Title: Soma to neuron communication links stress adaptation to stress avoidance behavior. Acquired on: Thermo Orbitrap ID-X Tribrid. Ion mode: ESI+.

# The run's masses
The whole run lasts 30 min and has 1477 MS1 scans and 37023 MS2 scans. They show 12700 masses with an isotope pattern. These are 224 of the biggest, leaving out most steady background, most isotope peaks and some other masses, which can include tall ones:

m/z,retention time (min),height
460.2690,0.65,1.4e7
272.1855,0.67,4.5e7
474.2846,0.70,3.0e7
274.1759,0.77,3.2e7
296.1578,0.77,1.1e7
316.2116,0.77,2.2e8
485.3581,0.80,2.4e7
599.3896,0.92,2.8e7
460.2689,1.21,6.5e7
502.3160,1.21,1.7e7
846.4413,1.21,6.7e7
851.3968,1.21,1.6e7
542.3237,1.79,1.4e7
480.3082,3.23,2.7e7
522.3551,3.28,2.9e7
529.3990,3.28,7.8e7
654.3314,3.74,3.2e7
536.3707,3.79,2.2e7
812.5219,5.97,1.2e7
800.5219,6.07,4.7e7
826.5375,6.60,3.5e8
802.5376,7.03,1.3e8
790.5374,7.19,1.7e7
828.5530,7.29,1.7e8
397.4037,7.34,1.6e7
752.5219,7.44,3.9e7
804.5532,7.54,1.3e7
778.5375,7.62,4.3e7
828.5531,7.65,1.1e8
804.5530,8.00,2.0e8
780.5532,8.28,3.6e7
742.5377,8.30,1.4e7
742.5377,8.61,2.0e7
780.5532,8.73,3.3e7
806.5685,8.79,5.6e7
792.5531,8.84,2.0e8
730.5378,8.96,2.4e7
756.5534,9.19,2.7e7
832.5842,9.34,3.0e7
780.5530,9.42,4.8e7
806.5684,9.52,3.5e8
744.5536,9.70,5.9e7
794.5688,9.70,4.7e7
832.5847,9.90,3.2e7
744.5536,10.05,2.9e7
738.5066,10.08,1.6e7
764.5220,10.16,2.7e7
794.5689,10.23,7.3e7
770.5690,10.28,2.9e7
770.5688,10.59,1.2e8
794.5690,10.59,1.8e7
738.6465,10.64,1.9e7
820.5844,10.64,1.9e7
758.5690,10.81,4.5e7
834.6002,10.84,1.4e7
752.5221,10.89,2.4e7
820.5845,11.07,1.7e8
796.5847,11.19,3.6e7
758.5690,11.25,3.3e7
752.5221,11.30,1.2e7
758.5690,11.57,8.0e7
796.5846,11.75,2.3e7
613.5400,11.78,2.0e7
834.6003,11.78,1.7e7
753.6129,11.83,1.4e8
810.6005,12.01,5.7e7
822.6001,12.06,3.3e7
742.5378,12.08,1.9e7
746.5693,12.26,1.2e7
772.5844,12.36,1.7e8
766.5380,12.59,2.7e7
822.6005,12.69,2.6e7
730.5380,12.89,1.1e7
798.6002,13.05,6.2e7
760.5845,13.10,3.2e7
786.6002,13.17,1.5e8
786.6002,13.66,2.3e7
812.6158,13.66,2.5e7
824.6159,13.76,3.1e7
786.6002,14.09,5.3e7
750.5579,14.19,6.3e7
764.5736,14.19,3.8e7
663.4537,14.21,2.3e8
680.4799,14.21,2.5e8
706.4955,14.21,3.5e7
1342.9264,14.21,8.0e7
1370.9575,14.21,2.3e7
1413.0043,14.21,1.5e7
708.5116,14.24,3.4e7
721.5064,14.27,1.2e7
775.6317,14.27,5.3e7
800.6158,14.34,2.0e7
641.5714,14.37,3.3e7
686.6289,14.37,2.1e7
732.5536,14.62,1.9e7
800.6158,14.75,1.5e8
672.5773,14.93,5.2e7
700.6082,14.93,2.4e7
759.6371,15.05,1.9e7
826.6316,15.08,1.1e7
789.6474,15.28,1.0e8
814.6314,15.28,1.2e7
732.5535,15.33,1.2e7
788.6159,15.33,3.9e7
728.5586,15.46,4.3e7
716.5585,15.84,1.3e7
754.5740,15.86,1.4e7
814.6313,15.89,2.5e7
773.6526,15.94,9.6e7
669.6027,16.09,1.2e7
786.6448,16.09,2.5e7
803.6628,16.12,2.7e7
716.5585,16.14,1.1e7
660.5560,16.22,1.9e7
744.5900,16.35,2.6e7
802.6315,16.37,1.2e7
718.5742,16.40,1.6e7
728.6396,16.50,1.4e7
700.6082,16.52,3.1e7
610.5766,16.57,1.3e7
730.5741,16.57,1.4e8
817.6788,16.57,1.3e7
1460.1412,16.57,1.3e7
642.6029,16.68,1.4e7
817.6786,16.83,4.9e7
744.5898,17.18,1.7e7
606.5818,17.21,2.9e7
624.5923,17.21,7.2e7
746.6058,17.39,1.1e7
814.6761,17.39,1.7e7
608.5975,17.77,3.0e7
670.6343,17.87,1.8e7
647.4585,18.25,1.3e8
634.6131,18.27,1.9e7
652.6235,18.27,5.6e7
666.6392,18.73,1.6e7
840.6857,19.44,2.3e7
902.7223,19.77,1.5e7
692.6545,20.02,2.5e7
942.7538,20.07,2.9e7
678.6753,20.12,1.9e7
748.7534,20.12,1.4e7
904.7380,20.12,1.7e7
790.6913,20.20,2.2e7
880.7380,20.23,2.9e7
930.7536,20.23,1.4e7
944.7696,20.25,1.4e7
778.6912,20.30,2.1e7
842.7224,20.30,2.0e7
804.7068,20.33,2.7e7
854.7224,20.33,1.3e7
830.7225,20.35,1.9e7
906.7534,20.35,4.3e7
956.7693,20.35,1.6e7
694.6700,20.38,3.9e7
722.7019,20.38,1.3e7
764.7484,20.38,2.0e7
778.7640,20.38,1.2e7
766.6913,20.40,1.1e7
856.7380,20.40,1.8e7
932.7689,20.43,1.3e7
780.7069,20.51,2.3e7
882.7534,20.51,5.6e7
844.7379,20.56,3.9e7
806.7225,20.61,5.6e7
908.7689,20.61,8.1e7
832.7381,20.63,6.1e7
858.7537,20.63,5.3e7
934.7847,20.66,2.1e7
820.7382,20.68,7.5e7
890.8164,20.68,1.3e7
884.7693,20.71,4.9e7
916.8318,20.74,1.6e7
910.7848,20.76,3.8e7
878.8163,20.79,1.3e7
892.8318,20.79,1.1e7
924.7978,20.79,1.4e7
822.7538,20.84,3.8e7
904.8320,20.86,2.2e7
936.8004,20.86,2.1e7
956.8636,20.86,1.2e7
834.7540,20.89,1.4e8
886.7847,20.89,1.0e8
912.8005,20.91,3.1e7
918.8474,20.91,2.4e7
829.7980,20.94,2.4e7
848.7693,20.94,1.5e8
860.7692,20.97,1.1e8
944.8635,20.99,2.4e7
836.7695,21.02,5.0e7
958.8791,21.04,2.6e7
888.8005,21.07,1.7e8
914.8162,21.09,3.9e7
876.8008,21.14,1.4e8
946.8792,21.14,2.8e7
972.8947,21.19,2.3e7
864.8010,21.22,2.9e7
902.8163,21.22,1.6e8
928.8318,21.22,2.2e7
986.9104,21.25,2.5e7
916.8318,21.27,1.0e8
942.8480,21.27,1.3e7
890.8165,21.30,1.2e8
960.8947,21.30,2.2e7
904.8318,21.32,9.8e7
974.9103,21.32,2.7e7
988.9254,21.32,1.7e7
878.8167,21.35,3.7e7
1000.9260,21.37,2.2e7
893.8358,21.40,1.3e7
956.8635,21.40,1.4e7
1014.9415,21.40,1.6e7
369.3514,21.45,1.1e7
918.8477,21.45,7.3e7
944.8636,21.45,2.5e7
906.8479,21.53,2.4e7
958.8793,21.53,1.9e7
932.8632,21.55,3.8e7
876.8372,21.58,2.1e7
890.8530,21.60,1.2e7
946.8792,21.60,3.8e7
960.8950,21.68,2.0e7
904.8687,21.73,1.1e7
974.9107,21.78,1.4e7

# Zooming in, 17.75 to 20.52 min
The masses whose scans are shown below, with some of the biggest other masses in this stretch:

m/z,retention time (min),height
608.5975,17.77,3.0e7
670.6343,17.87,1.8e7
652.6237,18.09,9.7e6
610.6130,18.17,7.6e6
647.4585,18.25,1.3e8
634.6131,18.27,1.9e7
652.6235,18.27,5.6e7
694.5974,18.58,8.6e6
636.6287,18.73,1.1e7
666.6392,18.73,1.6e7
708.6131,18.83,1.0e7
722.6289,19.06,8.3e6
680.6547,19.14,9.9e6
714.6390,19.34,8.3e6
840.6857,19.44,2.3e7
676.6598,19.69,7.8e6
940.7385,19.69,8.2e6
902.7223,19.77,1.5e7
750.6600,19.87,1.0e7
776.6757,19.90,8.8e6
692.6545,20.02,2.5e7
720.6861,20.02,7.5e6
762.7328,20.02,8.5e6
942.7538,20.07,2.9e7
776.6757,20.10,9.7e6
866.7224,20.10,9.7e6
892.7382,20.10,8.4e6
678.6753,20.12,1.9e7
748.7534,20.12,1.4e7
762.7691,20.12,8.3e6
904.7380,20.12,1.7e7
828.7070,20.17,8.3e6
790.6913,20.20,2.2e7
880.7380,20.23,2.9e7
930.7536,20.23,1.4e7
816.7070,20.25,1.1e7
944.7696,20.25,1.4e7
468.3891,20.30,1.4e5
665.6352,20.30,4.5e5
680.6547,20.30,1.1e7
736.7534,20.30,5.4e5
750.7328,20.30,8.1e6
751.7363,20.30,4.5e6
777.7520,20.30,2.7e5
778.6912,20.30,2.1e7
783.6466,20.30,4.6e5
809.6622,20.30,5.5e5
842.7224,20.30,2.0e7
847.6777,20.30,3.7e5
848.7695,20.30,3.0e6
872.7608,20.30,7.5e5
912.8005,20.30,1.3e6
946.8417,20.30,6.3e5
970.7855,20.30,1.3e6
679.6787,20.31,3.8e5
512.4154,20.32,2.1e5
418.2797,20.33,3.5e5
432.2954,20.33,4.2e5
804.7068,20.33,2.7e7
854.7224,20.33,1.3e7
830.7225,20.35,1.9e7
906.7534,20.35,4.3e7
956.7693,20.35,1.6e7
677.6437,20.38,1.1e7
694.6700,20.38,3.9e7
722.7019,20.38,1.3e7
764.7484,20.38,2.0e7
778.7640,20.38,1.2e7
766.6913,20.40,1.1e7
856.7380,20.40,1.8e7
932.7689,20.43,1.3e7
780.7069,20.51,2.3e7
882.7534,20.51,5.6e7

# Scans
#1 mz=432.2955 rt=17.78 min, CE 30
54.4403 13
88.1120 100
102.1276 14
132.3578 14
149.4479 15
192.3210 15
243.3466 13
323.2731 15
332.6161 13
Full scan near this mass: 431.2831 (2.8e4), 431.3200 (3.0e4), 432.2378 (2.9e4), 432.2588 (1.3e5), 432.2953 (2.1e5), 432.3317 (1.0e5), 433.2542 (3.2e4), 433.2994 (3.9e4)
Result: Best ion formula, uncertain: C22H42NO7+. A better scan would help confirm this. (p = 0.71) The spectrum may be mixed.
Peak formulas, by exact mass:
- 88.1120 = C5H14N+
- 102.1276 = C6H16N+

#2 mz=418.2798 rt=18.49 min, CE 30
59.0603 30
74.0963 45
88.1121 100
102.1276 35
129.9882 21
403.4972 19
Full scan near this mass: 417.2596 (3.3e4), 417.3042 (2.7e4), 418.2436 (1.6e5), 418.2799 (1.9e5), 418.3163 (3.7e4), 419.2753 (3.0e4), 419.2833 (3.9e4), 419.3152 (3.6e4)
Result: Best ion formula, uncertain: C21H40NO7+. A better scan would help confirm this. (p = 0.71) The spectrum may be mixed.
Peak formulas, by exact mass:
- 74.0963 = C4H12N+
- 88.1121 = C5H14N+
- 102.1276 = C6H16N+

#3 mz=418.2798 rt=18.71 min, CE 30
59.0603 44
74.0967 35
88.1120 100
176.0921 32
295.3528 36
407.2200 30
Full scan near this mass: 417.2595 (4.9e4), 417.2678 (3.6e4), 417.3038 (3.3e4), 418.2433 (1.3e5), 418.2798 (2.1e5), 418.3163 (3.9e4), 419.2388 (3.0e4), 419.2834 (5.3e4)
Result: Best ion formula, uncertain: C21H40NO7+. A better scan would help confirm this. (p = 0.71).
Peak formulas, by exact mass:
- 74.0967 = C4H12N+
- 88.1120 = C5H14N+
- 176.0921 = C7H14NO4+

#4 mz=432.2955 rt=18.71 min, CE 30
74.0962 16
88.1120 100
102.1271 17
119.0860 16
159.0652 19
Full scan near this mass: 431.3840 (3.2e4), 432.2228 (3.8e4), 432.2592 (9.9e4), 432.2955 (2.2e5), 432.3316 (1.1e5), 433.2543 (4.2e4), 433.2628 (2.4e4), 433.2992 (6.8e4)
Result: Best ion formula, uncertain: C22H42NO7+. (p = 0.72) The spectrum may be mixed.
Peak formulas, by exact mass:
- 74.0962 = C4H12N+
- 88.1120 = C5H14N+
- 102.1271 = C6H16N+
- 119.0860 = C9H11+
- 159.0652 = C7H11O4+
Chance of each structure for C22H38O7 [M+NH4]+:
- Ascorbyl palmitate, CCCCCCCCCCCCCCCC(=O)OCC(O)C1OC(=O)C(O)=C1O, p=0.14
- none of these, p=0.86

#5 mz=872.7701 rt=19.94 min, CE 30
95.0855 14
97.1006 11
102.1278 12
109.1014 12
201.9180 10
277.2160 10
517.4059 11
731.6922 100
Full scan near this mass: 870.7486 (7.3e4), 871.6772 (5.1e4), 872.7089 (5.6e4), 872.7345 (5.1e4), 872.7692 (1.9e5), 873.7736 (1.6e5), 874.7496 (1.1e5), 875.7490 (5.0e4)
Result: Best ion formula, uncertain: C55H102NO6+.

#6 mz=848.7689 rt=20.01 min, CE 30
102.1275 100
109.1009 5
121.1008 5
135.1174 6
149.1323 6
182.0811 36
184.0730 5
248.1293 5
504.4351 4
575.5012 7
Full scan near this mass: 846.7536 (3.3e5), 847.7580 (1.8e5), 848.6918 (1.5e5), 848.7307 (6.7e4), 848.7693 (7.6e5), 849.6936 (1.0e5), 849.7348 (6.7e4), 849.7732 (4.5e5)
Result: Composition C53H102NO6+; not identified further. (p = 0.92).
Peak formulas, by exact mass:
- 109.1009 = C8H13+
- 121.1008 = C9H13+
- 135.1174 = C10H15+
- 149.1323 = C11H17+
- 182.0811 = C9H12NO3+
- 575.5012 = C37H67O4+

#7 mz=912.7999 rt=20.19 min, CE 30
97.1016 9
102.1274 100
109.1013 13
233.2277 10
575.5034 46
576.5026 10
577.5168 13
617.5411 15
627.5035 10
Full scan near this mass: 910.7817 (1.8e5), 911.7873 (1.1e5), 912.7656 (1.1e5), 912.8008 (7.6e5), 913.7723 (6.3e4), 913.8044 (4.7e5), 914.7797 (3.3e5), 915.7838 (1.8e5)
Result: Best ion formula, uncertain: C58H106NO6+. (p = 0.70).
Peak formulas, by exact mass:
- 97.1016 = C7H13+
- 109.1013 = C8H13+
- 575.5034 = C37H67O4+
- 577.5168 = C37H69O4+

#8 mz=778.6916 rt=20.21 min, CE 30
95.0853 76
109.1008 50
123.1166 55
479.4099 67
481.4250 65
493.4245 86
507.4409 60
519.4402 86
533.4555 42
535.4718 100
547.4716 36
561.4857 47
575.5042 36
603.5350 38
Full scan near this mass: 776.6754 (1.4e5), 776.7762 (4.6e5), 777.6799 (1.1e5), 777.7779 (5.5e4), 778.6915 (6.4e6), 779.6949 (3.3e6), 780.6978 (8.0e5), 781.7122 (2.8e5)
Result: triacylglycerol; TG 45:2; C48H88O6; [M+NH4]+.
Peak formulas, by exact mass:
- 95.0853 = C7H11+
- 109.1008 = C8H13+
- 123.1166 = C9H15+
- 479.4099 = C30H55O4+
- 481.4250 = C30H57O4+
- 493.4245 = C31H57O4+
- 507.4409 = C32H59O4+
- 519.4402 = C33H59O4+
- 533.4555 = C34H61O4+
- 535.4718 = C34H63O4+
- 547.4716 = C35H63O4+
- 561.4857 = C36H65O4+
- 603.5350 = C39H71O4+

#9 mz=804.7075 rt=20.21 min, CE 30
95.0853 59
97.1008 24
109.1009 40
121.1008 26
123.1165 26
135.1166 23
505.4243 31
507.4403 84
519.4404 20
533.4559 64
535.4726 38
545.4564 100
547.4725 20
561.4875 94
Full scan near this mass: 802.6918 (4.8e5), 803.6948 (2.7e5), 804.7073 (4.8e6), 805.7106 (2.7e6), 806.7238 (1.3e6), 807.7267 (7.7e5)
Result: Level 3: TG 47:3 | C50H90O6 | [M+NH4]+. Only the total of carbons and double bonds is known.
Peak formulas, by exact mass:
- 95.0853 = C7H11+
- 97.1008 = C7H13+
- 109.1009 = C8H13+
- 121.1008 = C9H13+
- 123.1165 = C9H15+
- 135.1166 = C10H15+
- 505.4243 = C32H57O4+
- 507.4403 = C32H59O4+
- 519.4404 = C33H59O4+
- 533.4559 = C34H61O4+
- 535.4726 = C34H63O4+
- 545.4564 = C35H61O4+
- 547.4725 = C35H63O4+
- 561.4875 = C36H65O4+

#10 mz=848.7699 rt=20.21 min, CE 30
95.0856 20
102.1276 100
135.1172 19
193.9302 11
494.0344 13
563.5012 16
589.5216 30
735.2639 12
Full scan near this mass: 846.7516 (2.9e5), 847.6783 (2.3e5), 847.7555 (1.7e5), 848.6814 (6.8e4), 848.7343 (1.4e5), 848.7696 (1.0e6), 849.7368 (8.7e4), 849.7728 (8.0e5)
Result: Best ion formula, uncertain: C53H102NO6+. (p = 0.89). Class: Glycerolipids.
Peak formulas, by exact mass:
- 95.0856 = C7H11+
- 135.1172 = C10H15+
- 563.5012 = C36H67O4+

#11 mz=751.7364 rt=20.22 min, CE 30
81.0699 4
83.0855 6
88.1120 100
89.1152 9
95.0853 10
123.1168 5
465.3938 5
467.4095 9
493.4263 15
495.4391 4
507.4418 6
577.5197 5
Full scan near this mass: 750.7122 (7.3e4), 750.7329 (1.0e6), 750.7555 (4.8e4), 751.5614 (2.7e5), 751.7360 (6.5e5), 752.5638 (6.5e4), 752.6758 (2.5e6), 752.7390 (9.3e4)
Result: Best ion formula, uncertain: C48H96NO4+. What was isolated is the M+1 isotope of that ion. (p = 0.82)

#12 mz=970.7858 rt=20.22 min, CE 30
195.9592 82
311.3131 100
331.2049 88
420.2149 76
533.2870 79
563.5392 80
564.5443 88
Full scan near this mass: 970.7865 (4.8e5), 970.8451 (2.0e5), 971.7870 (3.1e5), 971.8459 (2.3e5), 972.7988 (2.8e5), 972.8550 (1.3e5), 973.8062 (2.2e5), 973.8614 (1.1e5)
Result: Best ion formula, uncertain: C63H104NO6+.

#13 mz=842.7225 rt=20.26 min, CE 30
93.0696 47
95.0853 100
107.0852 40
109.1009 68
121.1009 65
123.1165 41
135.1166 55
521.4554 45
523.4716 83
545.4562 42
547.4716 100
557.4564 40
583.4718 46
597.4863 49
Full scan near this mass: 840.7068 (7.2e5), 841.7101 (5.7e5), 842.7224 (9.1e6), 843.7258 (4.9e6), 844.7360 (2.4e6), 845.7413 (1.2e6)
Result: [M+NH4]+ of TG 50:5, C53H92O6 (rule-based lipid annotation).
Peak formulas, by exact mass:
- 93.0696 = C7H9+
- 95.0853 = C7H11+
- 107.0852 = C8H11+
- 109.1009 = C8H13+
- 121.1009 = C9H13+
- 123.1165 = C9H15+
- 135.1166 = C10H15+
- 521.4554 = C33H61O4+
- 523.4716 = C33H63O4+
- 545.4562 = C35H61O4+
- 547.4716 = C35H63O4+
- 557.4564 = C36H61O4+
- 583.4718 = C38H63O4+
- 597.4863 = C39H65O4+

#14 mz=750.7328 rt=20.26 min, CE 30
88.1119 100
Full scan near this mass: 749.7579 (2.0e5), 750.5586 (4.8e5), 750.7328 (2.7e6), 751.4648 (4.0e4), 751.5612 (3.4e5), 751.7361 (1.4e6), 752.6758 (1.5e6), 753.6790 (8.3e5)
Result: Best ion formula, uncertain: C48H96NO4+. A better scan would help confirm this. (p = 0.84)

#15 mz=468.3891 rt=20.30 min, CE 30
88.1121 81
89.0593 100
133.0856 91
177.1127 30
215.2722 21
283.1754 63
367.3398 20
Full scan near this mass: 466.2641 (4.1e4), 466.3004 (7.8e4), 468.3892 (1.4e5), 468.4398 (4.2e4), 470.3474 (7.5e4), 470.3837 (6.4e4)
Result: Best ion formula, uncertain: C24H54NO7+. (p = 0.77). Class: Organooxygen compounds.
Peak formulas, by exact mass:
- 283.1754 = C12H27O7+

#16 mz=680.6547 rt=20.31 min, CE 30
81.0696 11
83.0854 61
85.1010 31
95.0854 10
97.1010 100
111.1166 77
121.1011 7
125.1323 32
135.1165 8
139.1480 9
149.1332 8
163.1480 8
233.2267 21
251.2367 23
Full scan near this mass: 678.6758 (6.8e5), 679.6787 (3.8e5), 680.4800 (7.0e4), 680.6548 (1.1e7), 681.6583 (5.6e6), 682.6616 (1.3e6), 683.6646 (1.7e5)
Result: C43H86NO4+; most likely C43H82O4 as [M+NH4]+. No structure assigned. (p = 0.90).
Peak formulas, by exact mass:
- 81.0696 = C6H9+
- 83.0854 = C6H11+
- 85.1010 = C6H13+
- 95.0854 = C7H11+
- 97.1010 = C7H13+
- 111.1166 = C8H15+
- 121.1011 = C9H13+
- 125.1323 = C9H17+
- 135.1165 = C10H15+
- 139.1480 = C10H19+
- 149.1332 = C11H17+
- 163.1480 = C12H19+
- 233.2267 = C17H29+
- 251.2367 = C17H31O+

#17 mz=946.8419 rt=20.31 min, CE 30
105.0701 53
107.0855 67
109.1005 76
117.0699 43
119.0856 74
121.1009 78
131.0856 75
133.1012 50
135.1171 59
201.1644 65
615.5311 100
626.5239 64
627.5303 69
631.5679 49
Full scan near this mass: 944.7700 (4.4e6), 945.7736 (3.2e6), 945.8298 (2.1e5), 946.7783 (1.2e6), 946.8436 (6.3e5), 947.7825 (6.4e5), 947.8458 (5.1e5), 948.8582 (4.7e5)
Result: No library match. No confident formula. By mass alone: 133.1012 C10H13+, 131.0856 C10H11+, 121.1009 C9H13+, 119.0856 C9H11+, 117.0699 C9H9+, 109.1005 C8H13+, 107.0855 C8H11+, 105.0701 C8H9+. The spectrum may be mixed.

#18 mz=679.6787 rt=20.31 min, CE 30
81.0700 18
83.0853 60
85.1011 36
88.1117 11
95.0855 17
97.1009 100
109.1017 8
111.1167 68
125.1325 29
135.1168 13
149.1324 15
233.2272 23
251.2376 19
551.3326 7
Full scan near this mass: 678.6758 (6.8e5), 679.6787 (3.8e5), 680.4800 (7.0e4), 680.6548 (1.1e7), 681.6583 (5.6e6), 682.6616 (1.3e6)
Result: Composition C44H88NO3+; not identified further. What was isolated is the M+1 isotope of that ion. (p = 0.91)

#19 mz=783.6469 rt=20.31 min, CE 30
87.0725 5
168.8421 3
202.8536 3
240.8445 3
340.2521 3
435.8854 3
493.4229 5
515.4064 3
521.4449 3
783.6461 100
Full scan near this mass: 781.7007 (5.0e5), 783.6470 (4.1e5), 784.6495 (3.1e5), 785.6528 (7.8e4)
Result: Appears at about the same time as scan 8, and the two masses fit one molecule, C48H88O6, as [M+NH4]+ there and [M+Na]+ here. So this ion is probably C48H88NaO6+.

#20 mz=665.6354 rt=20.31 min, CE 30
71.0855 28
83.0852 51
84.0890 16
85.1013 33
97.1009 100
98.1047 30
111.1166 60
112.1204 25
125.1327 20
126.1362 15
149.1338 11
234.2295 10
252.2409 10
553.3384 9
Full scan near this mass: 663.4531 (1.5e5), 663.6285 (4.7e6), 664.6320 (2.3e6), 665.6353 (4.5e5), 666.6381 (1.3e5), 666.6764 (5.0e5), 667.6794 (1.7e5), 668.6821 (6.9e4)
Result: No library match. Ranked ion formulas (unconfirmed): C43H86O2P+ 0.28. By mass alone: 111.1166 C8H15+, 97.1009 C7H13+, 85.1013 C6H13+, 83.0852 C6H11+, 71.0855 C5H11+.

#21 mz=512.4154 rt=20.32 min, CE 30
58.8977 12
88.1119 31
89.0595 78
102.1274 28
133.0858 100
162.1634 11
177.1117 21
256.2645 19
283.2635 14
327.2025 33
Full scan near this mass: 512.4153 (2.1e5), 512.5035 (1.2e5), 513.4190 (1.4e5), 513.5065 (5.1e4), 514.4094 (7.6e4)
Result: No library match. No confident formula. By mass alone: 133.0858 C6H13O3+, 102.1274 C6H16N+, 89.0595 C4H9O2+, 88.1119 C5H14N+.

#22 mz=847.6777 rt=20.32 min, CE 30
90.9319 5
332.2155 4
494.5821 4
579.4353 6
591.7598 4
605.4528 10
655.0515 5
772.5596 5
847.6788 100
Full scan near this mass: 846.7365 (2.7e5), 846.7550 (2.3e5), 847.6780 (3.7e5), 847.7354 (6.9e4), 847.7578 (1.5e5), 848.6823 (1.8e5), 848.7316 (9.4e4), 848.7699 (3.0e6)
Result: Comes out with scan 13, and the two masses fit one molecule, C53H92O6, as [M+NH4]+ there and [M+Na]+ here. That would make the ion C53H92NaO6+.

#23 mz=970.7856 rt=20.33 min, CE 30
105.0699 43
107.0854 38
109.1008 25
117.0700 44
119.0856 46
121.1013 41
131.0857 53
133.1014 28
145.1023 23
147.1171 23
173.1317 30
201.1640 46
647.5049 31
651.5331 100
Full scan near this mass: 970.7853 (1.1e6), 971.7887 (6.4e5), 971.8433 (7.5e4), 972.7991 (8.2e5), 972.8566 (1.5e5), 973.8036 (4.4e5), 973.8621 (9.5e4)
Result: Lipid: TG 60:11 (C63H100O6, [M+NH4]+).
Peak formulas, by exact mass:
- 105.0699 = C8H9+
- 107.0854 = C8H11+
- 109.1008 = C8H13+
- 117.0700 = C9H9+
- 119.0856 = C9H11+
- 121.1013 = C9H13+
- 131.0857 = C10H11+
- 133.1014 = C10H13+
- 147.1171 = C11H15+
- 173.1317 = C13H17+
- 201.1640 = C15H21+
- 651.5331 = C43H71O4+

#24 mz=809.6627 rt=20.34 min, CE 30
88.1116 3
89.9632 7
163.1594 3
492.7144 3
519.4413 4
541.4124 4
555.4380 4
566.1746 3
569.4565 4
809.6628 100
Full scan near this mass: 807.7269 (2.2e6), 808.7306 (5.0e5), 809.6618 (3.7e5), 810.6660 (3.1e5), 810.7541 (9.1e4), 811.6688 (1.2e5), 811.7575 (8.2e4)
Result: Elutes with scan 9, and the two masses fit one molecule, C50H90O6, as [M+NH4]+ there and [M+Na]+ here. So this ion is probably C50H90NaO6+.

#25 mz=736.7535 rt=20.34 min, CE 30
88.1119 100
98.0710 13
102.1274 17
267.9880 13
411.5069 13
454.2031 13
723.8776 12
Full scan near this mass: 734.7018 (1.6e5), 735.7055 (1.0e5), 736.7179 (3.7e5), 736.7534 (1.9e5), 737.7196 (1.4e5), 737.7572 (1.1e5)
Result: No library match. Ranked ion formulas (unconfirmed): C48H98NO3+ 0.56. By mass alone: 102.1274 C6H16N+, 88.1119 C5H14N+. The spectrum may be mixed.

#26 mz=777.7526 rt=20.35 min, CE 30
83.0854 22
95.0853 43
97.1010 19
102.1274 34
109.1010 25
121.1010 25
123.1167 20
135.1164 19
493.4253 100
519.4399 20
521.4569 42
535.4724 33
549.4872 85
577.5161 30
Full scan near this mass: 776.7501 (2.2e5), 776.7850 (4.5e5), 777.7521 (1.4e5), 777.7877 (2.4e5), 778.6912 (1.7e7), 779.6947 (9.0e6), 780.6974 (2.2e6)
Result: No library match. No confident formula. By mass alone: 135.1164 C10H15+, 123.1167 C9H15+, 121.1010 C9H13+, 109.1010 C8H13+, 102.1274 C6H16N+, 97.1010 C7H13+, 95.0853 C7H11+, 83.0854 C6H11+. The spectrum may be mixed.

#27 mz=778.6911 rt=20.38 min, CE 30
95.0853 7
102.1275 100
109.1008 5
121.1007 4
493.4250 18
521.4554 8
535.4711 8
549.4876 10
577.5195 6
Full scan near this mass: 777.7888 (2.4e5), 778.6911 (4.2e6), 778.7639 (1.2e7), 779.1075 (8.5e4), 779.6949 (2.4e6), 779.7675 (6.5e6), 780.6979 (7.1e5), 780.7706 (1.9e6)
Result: Composition C48H92NO6+; not identified further. (p = 0.98). Class: Glycerolipids.
Peak formulas, by exact mass:
- 95.0853 = C7H11+
- 109.1008 = C8H13+
- 121.1007 = C9H13+
- 493.4250 = C31H57O4+
- 521.4554 = C33H61O4+
- 535.4711 = C34H63O4+
- 549.4876 = C35H65O4+
- 577.5195 = C37H69O4+

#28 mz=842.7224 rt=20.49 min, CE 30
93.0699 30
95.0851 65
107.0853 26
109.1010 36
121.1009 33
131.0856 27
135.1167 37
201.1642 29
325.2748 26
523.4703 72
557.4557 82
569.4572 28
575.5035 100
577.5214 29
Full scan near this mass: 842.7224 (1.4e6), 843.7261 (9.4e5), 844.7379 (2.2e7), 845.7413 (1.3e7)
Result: Composition C53H96NO6+; not identified further. (p = 0.98). Class: Glycerolipids.
Peak formulas, by exact mass:
- 93.0699 = C7H9+
- 95.0851 = C7H11+
- 107.0853 = C8H11+
- 109.1010 = C8H13+
- 121.1009 = C9H13+
- 131.0856 = C10H11+
- 135.1167 = C10H15+
- 201.1642 = C15H21+
- 325.2748 = C23H35N+•
- 523.4703 = C33H63O4+
- 557.4557 = C36H61O4+
- 575.5035 = C37H67O4+
- 577.5214 = C40H67NO+•

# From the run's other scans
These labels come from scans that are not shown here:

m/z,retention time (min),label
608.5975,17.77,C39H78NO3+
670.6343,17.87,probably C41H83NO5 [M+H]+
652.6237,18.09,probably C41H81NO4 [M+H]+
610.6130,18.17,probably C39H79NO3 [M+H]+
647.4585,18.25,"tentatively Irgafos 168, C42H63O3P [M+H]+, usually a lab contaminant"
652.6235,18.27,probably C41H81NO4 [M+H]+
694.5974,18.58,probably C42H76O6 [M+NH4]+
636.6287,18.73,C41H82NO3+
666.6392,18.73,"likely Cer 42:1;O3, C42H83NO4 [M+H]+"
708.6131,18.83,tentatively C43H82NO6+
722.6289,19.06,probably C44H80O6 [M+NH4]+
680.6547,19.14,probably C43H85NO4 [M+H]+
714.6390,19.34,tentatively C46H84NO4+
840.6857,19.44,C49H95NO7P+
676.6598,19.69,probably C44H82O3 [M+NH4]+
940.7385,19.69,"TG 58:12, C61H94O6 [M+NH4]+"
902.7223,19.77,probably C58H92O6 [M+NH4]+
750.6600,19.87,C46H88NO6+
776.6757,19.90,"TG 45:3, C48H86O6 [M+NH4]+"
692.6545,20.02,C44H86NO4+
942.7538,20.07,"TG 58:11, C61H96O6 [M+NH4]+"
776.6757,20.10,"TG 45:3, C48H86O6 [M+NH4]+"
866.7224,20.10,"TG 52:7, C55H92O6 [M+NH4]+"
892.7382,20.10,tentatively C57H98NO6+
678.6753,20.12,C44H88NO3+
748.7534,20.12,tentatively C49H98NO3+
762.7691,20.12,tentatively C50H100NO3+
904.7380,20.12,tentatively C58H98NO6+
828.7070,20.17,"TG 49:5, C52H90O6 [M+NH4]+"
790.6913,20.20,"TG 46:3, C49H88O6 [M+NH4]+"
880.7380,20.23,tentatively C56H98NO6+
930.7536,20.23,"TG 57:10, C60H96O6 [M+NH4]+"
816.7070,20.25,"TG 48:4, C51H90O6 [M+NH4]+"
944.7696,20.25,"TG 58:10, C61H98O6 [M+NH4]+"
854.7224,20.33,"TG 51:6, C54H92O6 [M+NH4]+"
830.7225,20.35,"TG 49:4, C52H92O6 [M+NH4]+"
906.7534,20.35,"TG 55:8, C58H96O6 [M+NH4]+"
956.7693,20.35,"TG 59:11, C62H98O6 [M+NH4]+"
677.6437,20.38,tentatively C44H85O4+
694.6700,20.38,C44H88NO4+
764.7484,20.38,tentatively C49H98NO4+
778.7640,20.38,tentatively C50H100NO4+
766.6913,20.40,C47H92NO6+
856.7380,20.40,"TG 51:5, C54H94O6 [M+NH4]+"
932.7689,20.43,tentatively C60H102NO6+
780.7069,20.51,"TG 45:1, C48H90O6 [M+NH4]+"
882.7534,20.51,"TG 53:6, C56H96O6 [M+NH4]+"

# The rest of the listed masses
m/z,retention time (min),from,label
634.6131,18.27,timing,probably [M+H-H2O]+ of the molecule that gives 652.6235 (C41H81NO4)
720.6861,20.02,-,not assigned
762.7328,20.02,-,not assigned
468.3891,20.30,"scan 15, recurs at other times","tentatively C24H54NO7+ (perhaps background, or a peak's tail)"
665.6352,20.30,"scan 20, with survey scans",probably an isotope peak of 663.6284
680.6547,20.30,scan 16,probably C43H82O4 [M+NH4]+
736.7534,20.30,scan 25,not assigned
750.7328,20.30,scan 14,tentatively C48H96NO4+
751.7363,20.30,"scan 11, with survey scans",probably an isotope peak of 750.7328
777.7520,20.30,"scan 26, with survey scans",probably an isotope peak of 776.7496
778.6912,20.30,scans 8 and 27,"TG 45:2, C48H88O6 [M+NH4]+"
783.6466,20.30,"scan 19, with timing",probably [M+Na]+ of the molecule that gives 778.6912 (TG 45:2)
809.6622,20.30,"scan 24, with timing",probably [M+Na]+ of the molecule that gives 804.7068 (TG 47:3)
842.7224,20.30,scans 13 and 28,"TG 50:5, C53H92O6 [M+NH4]+"
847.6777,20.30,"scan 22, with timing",probably [M+Na]+ of the molecule that gives 842.7224 (TG 50:5)
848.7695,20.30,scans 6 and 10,C53H102NO6+
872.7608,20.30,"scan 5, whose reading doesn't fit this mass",not assigned
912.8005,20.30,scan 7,tentatively C58H106NO6+
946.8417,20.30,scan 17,not assigned
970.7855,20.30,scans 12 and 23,"TG 60:11, C63H100O6 [M+NH4]+"
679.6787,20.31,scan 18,perhaps an isotope peak of C44H88NO3+
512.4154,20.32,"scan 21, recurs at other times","not assigned (perhaps background, or a peak's tail)"
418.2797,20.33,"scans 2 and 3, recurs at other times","tentatively C21H40NO7+ (the spectrum may be mixed) (perhaps background, or a peak's tail)"
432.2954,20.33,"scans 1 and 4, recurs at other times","tentatively C22H42NO7+ (the spectrum may be mixed) (perhaps background, or a peak's tail)"
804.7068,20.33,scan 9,"TG 47:3, C50H90O6 [M+NH4]+"
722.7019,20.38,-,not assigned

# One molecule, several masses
- At 18.27 min, 2 masses probably come from one molecule, C41H81NO4: 652.6235 [M+H]+ and 634.6131 [M+H-H2O]+.
- At 20.30 min, 2 masses probably come from one molecule, TG 45:2 (C48H88O6): 778.6912 [M+NH4]+ and 783.6466 [M+Na]+.
- At 20.30 min, 2 masses probably come from one molecule, TG 50:5 (C53H92O6): 842.7224 [M+NH4]+ and 847.6777 [M+Na]+.
- At 20.33 min, 2 masses probably come from one molecule, TG 47:3 (C50H90O6): 804.7068 [M+NH4]+ and 809.6622 [M+Na]+.